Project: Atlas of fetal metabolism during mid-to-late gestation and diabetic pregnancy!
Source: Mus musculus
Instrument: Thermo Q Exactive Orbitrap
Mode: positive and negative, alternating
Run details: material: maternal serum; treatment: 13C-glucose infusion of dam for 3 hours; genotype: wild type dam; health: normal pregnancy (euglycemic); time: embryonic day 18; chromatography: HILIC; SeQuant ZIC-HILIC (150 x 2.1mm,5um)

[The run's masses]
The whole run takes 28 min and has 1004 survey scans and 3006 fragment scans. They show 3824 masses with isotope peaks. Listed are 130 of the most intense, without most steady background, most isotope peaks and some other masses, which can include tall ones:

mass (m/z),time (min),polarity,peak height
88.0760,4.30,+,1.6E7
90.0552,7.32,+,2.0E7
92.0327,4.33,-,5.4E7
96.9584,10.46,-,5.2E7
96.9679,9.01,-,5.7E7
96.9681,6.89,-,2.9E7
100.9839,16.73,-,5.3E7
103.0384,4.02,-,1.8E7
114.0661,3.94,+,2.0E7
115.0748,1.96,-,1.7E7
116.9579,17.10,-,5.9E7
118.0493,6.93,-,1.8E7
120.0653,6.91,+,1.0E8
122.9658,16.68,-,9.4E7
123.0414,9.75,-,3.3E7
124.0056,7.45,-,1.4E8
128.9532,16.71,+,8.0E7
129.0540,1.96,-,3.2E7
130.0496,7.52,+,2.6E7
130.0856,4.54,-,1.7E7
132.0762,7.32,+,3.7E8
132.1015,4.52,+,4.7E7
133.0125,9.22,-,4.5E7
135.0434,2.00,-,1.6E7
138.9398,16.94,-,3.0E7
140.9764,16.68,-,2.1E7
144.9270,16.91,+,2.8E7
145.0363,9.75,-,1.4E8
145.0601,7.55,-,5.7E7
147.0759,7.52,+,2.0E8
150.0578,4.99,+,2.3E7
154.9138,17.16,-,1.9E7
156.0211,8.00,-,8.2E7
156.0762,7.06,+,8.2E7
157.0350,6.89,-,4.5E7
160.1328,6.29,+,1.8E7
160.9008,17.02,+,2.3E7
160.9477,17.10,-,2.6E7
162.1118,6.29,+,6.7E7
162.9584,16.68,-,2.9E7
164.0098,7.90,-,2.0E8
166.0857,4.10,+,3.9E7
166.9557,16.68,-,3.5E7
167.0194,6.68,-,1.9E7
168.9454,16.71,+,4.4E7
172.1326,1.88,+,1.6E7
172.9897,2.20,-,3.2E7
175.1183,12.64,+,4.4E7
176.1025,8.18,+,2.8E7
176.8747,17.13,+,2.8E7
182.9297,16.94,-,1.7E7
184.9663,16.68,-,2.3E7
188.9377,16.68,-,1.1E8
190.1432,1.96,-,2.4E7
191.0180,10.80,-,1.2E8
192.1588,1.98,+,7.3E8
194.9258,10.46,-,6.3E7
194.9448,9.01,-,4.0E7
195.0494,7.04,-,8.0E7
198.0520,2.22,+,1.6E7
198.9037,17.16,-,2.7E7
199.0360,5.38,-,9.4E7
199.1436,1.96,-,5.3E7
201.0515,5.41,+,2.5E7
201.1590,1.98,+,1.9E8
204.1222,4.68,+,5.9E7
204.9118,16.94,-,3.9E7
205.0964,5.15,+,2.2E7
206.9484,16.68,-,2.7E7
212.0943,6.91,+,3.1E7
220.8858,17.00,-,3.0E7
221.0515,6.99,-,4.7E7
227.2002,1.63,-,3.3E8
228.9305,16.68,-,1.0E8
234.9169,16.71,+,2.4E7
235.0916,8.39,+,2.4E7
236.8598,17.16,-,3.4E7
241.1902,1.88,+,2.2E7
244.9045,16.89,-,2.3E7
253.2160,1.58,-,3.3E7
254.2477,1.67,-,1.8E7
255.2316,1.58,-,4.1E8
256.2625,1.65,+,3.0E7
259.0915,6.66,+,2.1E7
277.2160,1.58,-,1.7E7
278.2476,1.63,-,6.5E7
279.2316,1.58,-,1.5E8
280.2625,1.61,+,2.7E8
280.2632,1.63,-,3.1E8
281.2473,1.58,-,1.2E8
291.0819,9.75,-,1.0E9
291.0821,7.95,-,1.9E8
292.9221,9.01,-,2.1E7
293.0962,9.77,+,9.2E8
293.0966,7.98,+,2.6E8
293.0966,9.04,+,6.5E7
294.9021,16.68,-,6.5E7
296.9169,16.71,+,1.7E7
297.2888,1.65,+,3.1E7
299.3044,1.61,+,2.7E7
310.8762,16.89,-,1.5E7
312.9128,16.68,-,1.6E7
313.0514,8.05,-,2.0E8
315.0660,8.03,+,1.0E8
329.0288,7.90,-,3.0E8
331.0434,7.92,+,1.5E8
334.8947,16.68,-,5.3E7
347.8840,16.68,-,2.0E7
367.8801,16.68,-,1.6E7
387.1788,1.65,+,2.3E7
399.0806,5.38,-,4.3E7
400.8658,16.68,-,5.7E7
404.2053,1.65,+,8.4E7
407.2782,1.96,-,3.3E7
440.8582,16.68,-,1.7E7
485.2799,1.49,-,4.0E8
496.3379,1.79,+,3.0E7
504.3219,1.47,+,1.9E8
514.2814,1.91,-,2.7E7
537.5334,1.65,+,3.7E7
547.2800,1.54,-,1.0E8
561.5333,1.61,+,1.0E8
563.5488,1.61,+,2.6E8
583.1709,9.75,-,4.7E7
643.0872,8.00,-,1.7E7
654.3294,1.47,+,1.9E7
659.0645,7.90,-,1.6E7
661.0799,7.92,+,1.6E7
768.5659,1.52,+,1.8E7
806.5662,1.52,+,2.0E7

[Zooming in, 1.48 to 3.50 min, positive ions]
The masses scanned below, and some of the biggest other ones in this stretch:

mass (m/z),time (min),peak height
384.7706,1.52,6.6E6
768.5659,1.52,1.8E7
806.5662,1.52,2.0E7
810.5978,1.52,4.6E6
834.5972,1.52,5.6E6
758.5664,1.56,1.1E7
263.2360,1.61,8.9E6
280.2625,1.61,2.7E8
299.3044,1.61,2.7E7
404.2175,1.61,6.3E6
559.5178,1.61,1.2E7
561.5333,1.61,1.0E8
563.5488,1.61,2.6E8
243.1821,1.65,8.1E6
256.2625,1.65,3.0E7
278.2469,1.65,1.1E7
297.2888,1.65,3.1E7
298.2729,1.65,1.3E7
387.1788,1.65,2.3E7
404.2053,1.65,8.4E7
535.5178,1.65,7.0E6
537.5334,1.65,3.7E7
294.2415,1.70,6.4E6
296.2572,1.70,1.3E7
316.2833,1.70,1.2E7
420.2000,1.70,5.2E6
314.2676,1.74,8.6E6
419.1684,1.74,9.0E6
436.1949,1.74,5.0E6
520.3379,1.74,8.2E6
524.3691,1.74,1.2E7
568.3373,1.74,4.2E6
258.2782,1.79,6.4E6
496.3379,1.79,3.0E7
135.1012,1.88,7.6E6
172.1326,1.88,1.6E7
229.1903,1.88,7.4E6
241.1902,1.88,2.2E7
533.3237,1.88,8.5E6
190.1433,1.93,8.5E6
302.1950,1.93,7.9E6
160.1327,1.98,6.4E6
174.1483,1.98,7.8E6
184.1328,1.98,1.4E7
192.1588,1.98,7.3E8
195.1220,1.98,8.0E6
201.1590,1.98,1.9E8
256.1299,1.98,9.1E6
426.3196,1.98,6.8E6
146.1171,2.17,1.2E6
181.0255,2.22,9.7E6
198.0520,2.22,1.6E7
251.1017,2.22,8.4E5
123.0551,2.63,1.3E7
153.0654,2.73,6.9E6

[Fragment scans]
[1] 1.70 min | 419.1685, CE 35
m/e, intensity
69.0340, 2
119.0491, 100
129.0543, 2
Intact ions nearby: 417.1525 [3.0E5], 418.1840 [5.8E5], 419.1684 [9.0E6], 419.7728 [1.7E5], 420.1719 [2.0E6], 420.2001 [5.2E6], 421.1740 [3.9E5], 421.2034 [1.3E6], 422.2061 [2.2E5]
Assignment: Composition C22H27O8+; not identified further. Likely class: Benzene and substituted derivatives.
Ranked candidates for C22H26O8 [M+H]+: Cc1ccc(C(=O)OCC(O)C(O)C(O)C(O)COC(=O)c2ccc(C)cc2)cc1 (in silico), p=0.14; something else, p=0.86

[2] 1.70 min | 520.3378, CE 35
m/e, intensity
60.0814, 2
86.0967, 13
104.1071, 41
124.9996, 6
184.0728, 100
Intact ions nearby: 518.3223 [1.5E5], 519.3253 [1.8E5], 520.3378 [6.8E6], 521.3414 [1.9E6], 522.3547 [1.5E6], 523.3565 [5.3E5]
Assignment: Level 3: LPC 18:2 | C26H50NO7P | [M+H]+.

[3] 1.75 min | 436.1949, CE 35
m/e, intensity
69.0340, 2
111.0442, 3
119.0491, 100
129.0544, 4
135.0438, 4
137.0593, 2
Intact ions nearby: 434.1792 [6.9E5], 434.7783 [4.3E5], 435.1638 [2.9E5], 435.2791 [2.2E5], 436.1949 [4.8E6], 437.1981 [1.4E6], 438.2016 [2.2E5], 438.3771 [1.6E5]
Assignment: Likely formula C22H26O8 ([M+NH4]+, ion C22H30NO8+). Likely class: Benzene and substituted derivatives.

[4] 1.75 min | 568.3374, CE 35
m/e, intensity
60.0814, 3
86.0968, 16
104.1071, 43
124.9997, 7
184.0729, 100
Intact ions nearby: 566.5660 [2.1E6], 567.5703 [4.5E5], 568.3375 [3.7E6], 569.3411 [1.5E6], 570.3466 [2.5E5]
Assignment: lysophosphatidylcholine; LPC 22:6; C30H50NO7P; [M+H]+. The chain is known only by its carbons and double bonds.

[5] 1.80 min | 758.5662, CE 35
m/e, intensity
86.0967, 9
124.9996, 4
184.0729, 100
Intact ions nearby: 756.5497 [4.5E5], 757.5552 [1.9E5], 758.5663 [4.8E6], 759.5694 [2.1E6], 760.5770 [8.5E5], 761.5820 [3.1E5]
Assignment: PC 34:2, C42H80NO8P, [M+H]+; phosphatidylcholine by its class-specific fragments.

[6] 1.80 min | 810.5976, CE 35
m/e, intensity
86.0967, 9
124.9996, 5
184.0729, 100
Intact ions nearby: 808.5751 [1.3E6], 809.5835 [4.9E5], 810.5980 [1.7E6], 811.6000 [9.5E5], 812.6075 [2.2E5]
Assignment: phosphatidylcholine; PC 38:4; C46H84NO8P; [M+H]+.

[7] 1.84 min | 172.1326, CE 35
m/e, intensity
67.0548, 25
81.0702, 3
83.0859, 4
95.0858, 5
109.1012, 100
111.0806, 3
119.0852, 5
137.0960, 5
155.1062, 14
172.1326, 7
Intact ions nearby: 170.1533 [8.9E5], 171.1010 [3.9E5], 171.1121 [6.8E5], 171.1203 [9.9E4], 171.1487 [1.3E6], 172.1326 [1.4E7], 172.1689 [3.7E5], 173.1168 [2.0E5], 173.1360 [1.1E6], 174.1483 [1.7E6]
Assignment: Likely formula C9H14O2 ([M+NH4]+, ion C9H18NO2+).

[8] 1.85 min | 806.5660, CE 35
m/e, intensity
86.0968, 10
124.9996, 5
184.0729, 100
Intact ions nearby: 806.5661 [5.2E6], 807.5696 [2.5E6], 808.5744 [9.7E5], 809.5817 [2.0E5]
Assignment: Fragment formulas: 184.0729 C5H15NO4P+, 86.0968 C5H12N+. PC 38:6, C46H80NO8P, [M+H]+; phosphatidylcholine by its class-specific fragments.

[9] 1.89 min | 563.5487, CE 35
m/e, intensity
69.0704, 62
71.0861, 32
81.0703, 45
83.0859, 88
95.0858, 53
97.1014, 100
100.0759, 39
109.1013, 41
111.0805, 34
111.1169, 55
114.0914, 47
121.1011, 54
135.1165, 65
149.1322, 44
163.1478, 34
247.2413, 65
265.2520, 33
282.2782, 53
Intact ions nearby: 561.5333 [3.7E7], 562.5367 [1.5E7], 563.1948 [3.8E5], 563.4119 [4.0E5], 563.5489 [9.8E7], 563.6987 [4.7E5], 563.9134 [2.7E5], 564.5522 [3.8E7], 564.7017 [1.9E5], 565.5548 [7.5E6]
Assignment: Composition C36H71N2O2+; not identified further. Likely class: Fatty Acyls.

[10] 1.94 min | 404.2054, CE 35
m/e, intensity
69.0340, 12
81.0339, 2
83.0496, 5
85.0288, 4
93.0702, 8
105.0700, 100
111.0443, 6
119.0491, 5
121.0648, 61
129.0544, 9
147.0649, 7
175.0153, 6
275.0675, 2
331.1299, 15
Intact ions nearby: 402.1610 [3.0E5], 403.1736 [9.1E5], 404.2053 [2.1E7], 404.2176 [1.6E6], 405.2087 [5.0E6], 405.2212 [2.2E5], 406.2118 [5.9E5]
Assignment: Assigned ions: 121.0648 C8H9O+, 105.0700 C8H9+. Composition C22H30NO6+; not identified further.

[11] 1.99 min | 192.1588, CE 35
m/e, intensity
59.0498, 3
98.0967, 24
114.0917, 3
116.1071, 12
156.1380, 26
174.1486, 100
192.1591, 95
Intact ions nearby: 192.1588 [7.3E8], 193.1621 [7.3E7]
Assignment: Level 2: Triisopropanolamine | C9H21NO3 | [M+H]+ | CC(O)CN(CC(C)O)CC(C)O

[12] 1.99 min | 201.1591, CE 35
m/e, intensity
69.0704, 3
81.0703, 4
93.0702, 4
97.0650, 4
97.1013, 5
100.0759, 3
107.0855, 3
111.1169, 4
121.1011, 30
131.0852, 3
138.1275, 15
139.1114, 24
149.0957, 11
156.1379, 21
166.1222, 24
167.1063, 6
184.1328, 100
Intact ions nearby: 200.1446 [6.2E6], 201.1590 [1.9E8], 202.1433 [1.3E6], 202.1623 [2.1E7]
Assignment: Neutral losses: NH3 to 184.1328, H2O + NH3 to 166.1222, CH3NO to 156.1379. Tentatively decanediamide, NC(=O)CCCCCCCCC(N)=O (C10H20N2O2, [M+H]+). Likely class: Fatty Acyls.
Ranked candidates for C10H20N2O2 [M+H]+: decanediamide, NC(=O)CCCCCCCCC(N)=O, p=0.63; 2-methylnonanediamide, CC(CCCCCCC(N)=O)C(N)=O, p=0.03; something else, p=0.34

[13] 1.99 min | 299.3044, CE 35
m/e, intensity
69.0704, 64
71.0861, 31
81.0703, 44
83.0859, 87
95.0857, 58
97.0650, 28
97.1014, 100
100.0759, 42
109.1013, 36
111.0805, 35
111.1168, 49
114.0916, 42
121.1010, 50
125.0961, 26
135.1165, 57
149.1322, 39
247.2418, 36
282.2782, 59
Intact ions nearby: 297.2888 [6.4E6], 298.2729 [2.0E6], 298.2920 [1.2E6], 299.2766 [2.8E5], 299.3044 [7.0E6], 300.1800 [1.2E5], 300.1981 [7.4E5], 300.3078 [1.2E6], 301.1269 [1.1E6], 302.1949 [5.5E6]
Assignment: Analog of FA 18:1 amide; mass difference +17.0265, +H3N. Ion formula C18H39N2O+. Likely change: ammonia added, most simply the ammonium adduct of the same compound.

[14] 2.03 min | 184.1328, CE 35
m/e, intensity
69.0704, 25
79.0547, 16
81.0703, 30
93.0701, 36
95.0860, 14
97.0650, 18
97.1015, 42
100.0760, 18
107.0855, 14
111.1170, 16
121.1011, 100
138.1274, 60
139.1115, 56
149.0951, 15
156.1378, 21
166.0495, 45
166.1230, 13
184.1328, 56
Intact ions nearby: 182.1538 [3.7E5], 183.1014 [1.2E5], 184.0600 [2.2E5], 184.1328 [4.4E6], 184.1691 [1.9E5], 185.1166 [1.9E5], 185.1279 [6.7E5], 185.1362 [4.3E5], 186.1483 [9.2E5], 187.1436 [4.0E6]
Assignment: Appears at about the same time as scan 12, and the two masses fit one molecule, C10H20N2O2, as [M+H]+ there and [M+H-NH3]+ here. That would make the ion C10H18NO2+.

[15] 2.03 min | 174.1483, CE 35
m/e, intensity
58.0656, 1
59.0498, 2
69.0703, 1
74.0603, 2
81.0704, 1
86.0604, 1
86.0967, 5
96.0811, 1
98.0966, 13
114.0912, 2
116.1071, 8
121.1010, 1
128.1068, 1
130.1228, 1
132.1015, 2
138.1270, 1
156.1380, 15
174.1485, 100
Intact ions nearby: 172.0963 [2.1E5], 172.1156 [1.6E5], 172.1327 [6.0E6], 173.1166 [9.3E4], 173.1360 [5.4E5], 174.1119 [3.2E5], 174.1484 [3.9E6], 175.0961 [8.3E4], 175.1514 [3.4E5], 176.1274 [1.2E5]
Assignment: Appears at about the same time as scan 11, and the two masses fit one molecule, C9H21NO3, as [M+H]+ there and [M+H-H2O]+ here. The ion is then C9H20NO2+.

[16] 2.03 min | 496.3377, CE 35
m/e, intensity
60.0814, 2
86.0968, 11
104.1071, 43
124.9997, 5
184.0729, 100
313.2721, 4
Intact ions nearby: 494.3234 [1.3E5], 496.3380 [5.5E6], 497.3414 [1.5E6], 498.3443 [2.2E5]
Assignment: Fragments are those of a lysophosphatidylcholine. Mass fits LPC 16:0, C24H50NO7P, as [M+H]+.

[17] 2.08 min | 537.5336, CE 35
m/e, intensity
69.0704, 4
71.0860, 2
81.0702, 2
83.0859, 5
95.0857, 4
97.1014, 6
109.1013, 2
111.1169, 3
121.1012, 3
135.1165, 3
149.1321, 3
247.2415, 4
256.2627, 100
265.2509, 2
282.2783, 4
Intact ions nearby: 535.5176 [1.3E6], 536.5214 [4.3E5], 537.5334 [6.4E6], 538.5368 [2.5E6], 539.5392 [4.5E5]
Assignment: Composition C34H69N2O2+; not identified further. Likely class: Fatty Acyls.

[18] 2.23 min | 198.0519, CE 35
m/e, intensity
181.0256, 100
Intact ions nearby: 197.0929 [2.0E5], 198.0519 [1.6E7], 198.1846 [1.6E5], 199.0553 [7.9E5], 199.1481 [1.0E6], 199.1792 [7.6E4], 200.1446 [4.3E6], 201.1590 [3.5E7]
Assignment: Composition C5H13NO5P+; not identified further. Likely class: Organic phosphoric acids and derivatives.
Ranked candidates for C5H9O5P [M+NH4]+: O=P12OCC(CO)(CO1)CO2, p=0.27; something else, p=0.73

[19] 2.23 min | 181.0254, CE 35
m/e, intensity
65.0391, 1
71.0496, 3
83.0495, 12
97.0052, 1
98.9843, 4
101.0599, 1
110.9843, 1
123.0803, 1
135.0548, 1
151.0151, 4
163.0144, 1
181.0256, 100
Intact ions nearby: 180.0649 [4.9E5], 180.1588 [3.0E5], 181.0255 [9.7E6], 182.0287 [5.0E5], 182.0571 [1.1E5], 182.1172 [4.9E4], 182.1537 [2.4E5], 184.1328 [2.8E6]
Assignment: Elutes with scan 18, whose fragments include this mass, so it may be a piece formed before the scan. Going by this scan only: Composition C5H10O5P+; not identified further.
Ranked candidates for C5H9O5P [M+H]+: O=P12OCC(CO)(CO1)CO2, p=0.31; O=P1(O)OCC2(COC2)CO1 (in silico), p=0.06; something else, p=0.63

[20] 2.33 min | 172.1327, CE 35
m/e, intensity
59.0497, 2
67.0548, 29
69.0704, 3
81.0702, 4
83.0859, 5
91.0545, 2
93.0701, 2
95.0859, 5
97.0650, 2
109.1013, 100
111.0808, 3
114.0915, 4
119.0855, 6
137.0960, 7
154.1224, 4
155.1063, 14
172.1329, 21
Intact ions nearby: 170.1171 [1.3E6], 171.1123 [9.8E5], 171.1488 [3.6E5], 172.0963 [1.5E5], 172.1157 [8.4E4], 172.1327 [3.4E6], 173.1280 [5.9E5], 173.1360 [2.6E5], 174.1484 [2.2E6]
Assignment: Assigned ions: 155.1063 C9H15O2+, 137.0960 C9H13O+, 109.1013 C8H13+, 67.0548 C5H7+. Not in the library, but it fragments like FA 9:2 offset by +17.0265 = +H3N. That gives C9H18NO2+. Likely change: ammonia added, most simply the ammonium adduct of the same compound. The link is tentative.

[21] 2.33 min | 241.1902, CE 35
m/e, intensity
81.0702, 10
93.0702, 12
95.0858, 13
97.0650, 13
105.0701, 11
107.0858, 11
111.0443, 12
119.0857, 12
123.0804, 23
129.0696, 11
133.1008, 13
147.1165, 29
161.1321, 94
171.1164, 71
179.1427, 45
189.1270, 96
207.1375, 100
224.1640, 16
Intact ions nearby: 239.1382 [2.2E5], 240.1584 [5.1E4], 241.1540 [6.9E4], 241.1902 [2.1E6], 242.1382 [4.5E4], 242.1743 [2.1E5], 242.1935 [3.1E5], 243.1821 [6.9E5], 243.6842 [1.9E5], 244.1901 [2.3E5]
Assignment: Neutral losses: NH3 to 224.1640. Ion formula probably C13H25N2O2+. The call may need more than this one scan.

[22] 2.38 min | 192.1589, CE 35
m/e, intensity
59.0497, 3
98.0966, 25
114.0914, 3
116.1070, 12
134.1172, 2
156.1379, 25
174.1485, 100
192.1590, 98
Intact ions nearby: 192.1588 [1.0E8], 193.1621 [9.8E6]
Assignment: Neutral losses: H2O (water) to 174.1485, H4O2 (two waters) to 156.1379. Triisopropanolamine, C9H21NO3, [M+H]+, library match (level 2). SMILES C(C(C)O)N(CC(C)O)CC(C)O

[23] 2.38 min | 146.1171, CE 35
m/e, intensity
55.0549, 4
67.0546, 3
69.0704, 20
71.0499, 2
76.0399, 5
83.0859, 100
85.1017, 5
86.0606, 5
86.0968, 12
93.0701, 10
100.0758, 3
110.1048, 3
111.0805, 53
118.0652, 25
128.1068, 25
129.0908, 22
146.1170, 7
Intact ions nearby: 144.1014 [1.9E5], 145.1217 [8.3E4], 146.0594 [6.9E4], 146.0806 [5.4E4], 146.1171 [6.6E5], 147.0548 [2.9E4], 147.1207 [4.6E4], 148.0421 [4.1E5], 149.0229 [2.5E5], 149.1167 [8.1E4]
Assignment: Assigned product ions: 129.0908 C7H13O2+, 128.1068 C7H14NO+, 111.0805 C7H11O+, 86.0968 C5H12N+, 83.0859 C6H11+, 69.0704 C5H9+. Composition C7H16NO2+; not identified further.

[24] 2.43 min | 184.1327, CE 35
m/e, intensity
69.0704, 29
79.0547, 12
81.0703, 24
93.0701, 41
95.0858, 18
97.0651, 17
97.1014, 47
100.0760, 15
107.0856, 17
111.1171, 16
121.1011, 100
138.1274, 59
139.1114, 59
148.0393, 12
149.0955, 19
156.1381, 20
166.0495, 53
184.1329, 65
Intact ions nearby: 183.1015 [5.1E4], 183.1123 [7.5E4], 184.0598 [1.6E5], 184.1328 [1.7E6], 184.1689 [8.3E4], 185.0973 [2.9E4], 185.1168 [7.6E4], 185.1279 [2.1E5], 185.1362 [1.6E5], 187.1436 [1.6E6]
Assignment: This mass peaks at the same time as that of scan 12, and together they fit one molecule, C10H20N2O2, as [M+H]+ there and [M+H-NH3]+ here. That would make the ion C10H18NO2+.

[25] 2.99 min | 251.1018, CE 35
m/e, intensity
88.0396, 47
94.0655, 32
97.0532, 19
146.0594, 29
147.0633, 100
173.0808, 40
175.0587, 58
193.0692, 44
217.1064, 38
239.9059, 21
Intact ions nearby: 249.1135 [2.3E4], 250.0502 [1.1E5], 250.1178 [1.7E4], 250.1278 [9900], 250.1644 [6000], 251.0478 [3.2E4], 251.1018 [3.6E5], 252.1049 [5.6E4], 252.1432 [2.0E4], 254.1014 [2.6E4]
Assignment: Assigned product ions: 173.0808 C8H13O4+, 88.0396 C3H6NO2+. Likely formula C12H14N2O4 ([M+H]+, ion C12H15N2O4+). Much of the strong signal is not assigned to this ion.

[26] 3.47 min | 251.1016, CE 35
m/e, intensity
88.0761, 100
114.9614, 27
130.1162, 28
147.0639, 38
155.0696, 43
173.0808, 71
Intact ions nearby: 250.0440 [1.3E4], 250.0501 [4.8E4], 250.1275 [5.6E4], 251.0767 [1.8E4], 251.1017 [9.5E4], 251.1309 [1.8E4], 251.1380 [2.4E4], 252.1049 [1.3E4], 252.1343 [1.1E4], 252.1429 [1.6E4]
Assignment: Ion formula probably C7H20N2NaO4S+. Another ion of the same compound would help confirm this.

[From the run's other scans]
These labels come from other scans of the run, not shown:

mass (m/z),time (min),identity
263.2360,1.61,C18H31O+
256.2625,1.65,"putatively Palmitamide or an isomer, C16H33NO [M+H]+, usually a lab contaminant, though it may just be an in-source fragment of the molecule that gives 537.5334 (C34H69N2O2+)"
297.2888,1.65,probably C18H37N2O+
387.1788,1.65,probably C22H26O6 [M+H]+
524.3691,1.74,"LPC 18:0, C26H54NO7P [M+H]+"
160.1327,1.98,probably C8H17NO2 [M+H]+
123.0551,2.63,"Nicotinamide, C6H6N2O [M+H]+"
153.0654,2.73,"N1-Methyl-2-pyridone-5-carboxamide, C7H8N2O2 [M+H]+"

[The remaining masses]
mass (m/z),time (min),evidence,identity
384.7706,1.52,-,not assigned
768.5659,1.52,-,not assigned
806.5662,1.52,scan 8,"PC 38:6, C46H80NO8P [M+H]+"
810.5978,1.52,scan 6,"PC 38:4, C46H84NO8P [M+H]+"
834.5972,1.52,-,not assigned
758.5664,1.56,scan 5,"PC 34:2, C42H80NO8P [M+H]+"
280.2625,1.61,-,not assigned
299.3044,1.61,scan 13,C18H39N2O+
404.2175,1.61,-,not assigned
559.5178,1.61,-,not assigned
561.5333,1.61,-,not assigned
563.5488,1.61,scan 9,C36H71N2O2+
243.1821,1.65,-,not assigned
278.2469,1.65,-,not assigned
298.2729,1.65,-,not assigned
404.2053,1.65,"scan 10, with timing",probably [M+NH4]+ of the molecule that gives 387.1788 (C22H26O6)
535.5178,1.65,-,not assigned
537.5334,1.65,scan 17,C34H69N2O2+
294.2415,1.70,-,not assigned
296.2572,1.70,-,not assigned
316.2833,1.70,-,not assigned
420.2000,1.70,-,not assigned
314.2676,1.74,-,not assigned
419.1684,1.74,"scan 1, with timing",probably [M+H]+ of the molecule that gives 436.1949 (C22H26O8)
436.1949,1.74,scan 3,probably C22H26O8 [M+NH4]+
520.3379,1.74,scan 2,"LPC 18:2, C26H50NO7P [M+H]+"
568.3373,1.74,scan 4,"LPC 22:6, C30H50NO7P [M+H]+"
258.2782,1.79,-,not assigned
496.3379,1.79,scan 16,"LPC 16:0, C24H50NO7P [M+H]+"
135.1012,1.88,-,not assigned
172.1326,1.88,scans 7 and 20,probably C9H14O2 [M+NH4]+
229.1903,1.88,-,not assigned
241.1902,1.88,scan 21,tentatively C13H25N2O2+
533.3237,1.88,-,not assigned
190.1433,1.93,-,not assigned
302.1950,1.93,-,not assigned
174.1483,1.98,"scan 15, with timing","probably [M+H-H2O]+ of the molecule that gives 192.1588 (putatively Triisopropanolamine), usually a lab contaminant"
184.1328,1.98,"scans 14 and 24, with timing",probably [M+H-NH3]+ of the molecule that gives 201.1590 (tentatively decanediamide)
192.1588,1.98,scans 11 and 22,"putatively Triisopropanolamine, C9H21NO3 [M+H]+, usually a lab contaminant"
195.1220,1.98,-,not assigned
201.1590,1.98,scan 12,"tentatively decanediamide, C10H20N2O2 [M+H]+"
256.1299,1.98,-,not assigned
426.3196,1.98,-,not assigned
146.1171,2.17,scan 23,C7H16NO2+
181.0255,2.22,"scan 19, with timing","C5H10O5P+, probably an in-source fragment of the molecule that gives 198.0520 (C5H13NO5P+)"
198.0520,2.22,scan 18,C5H13NO5P+
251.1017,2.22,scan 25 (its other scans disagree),probably C12H14N2O4 [M+H]+ (the spectrum may be mixed)

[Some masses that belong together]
- At 1.65 min, 2 masses probably come from one molecule, C22H26O6: 387.1788 [M+H]+ and 404.2053 [M+NH4]+.
- At 1.74 min, 2 masses probably come from one molecule, C22H26O8: 436.1949 [M+NH4]+ and 419.1684 [M+H]+.
- At 1.98 min, 2 masses probably come from one molecule, putatively Triisopropanolamine (C9H21NO3), usually a lab contaminant: 192.1588 [M+H]+ and 174.1483 [M+H-H2O]+.
- At 1.98 min, 2 masses probably come from one molecule, tentatively decanediamide (C10H20N2O2): 201.1590 [M+H]+ and 184.1328 [M+H-NH3]+.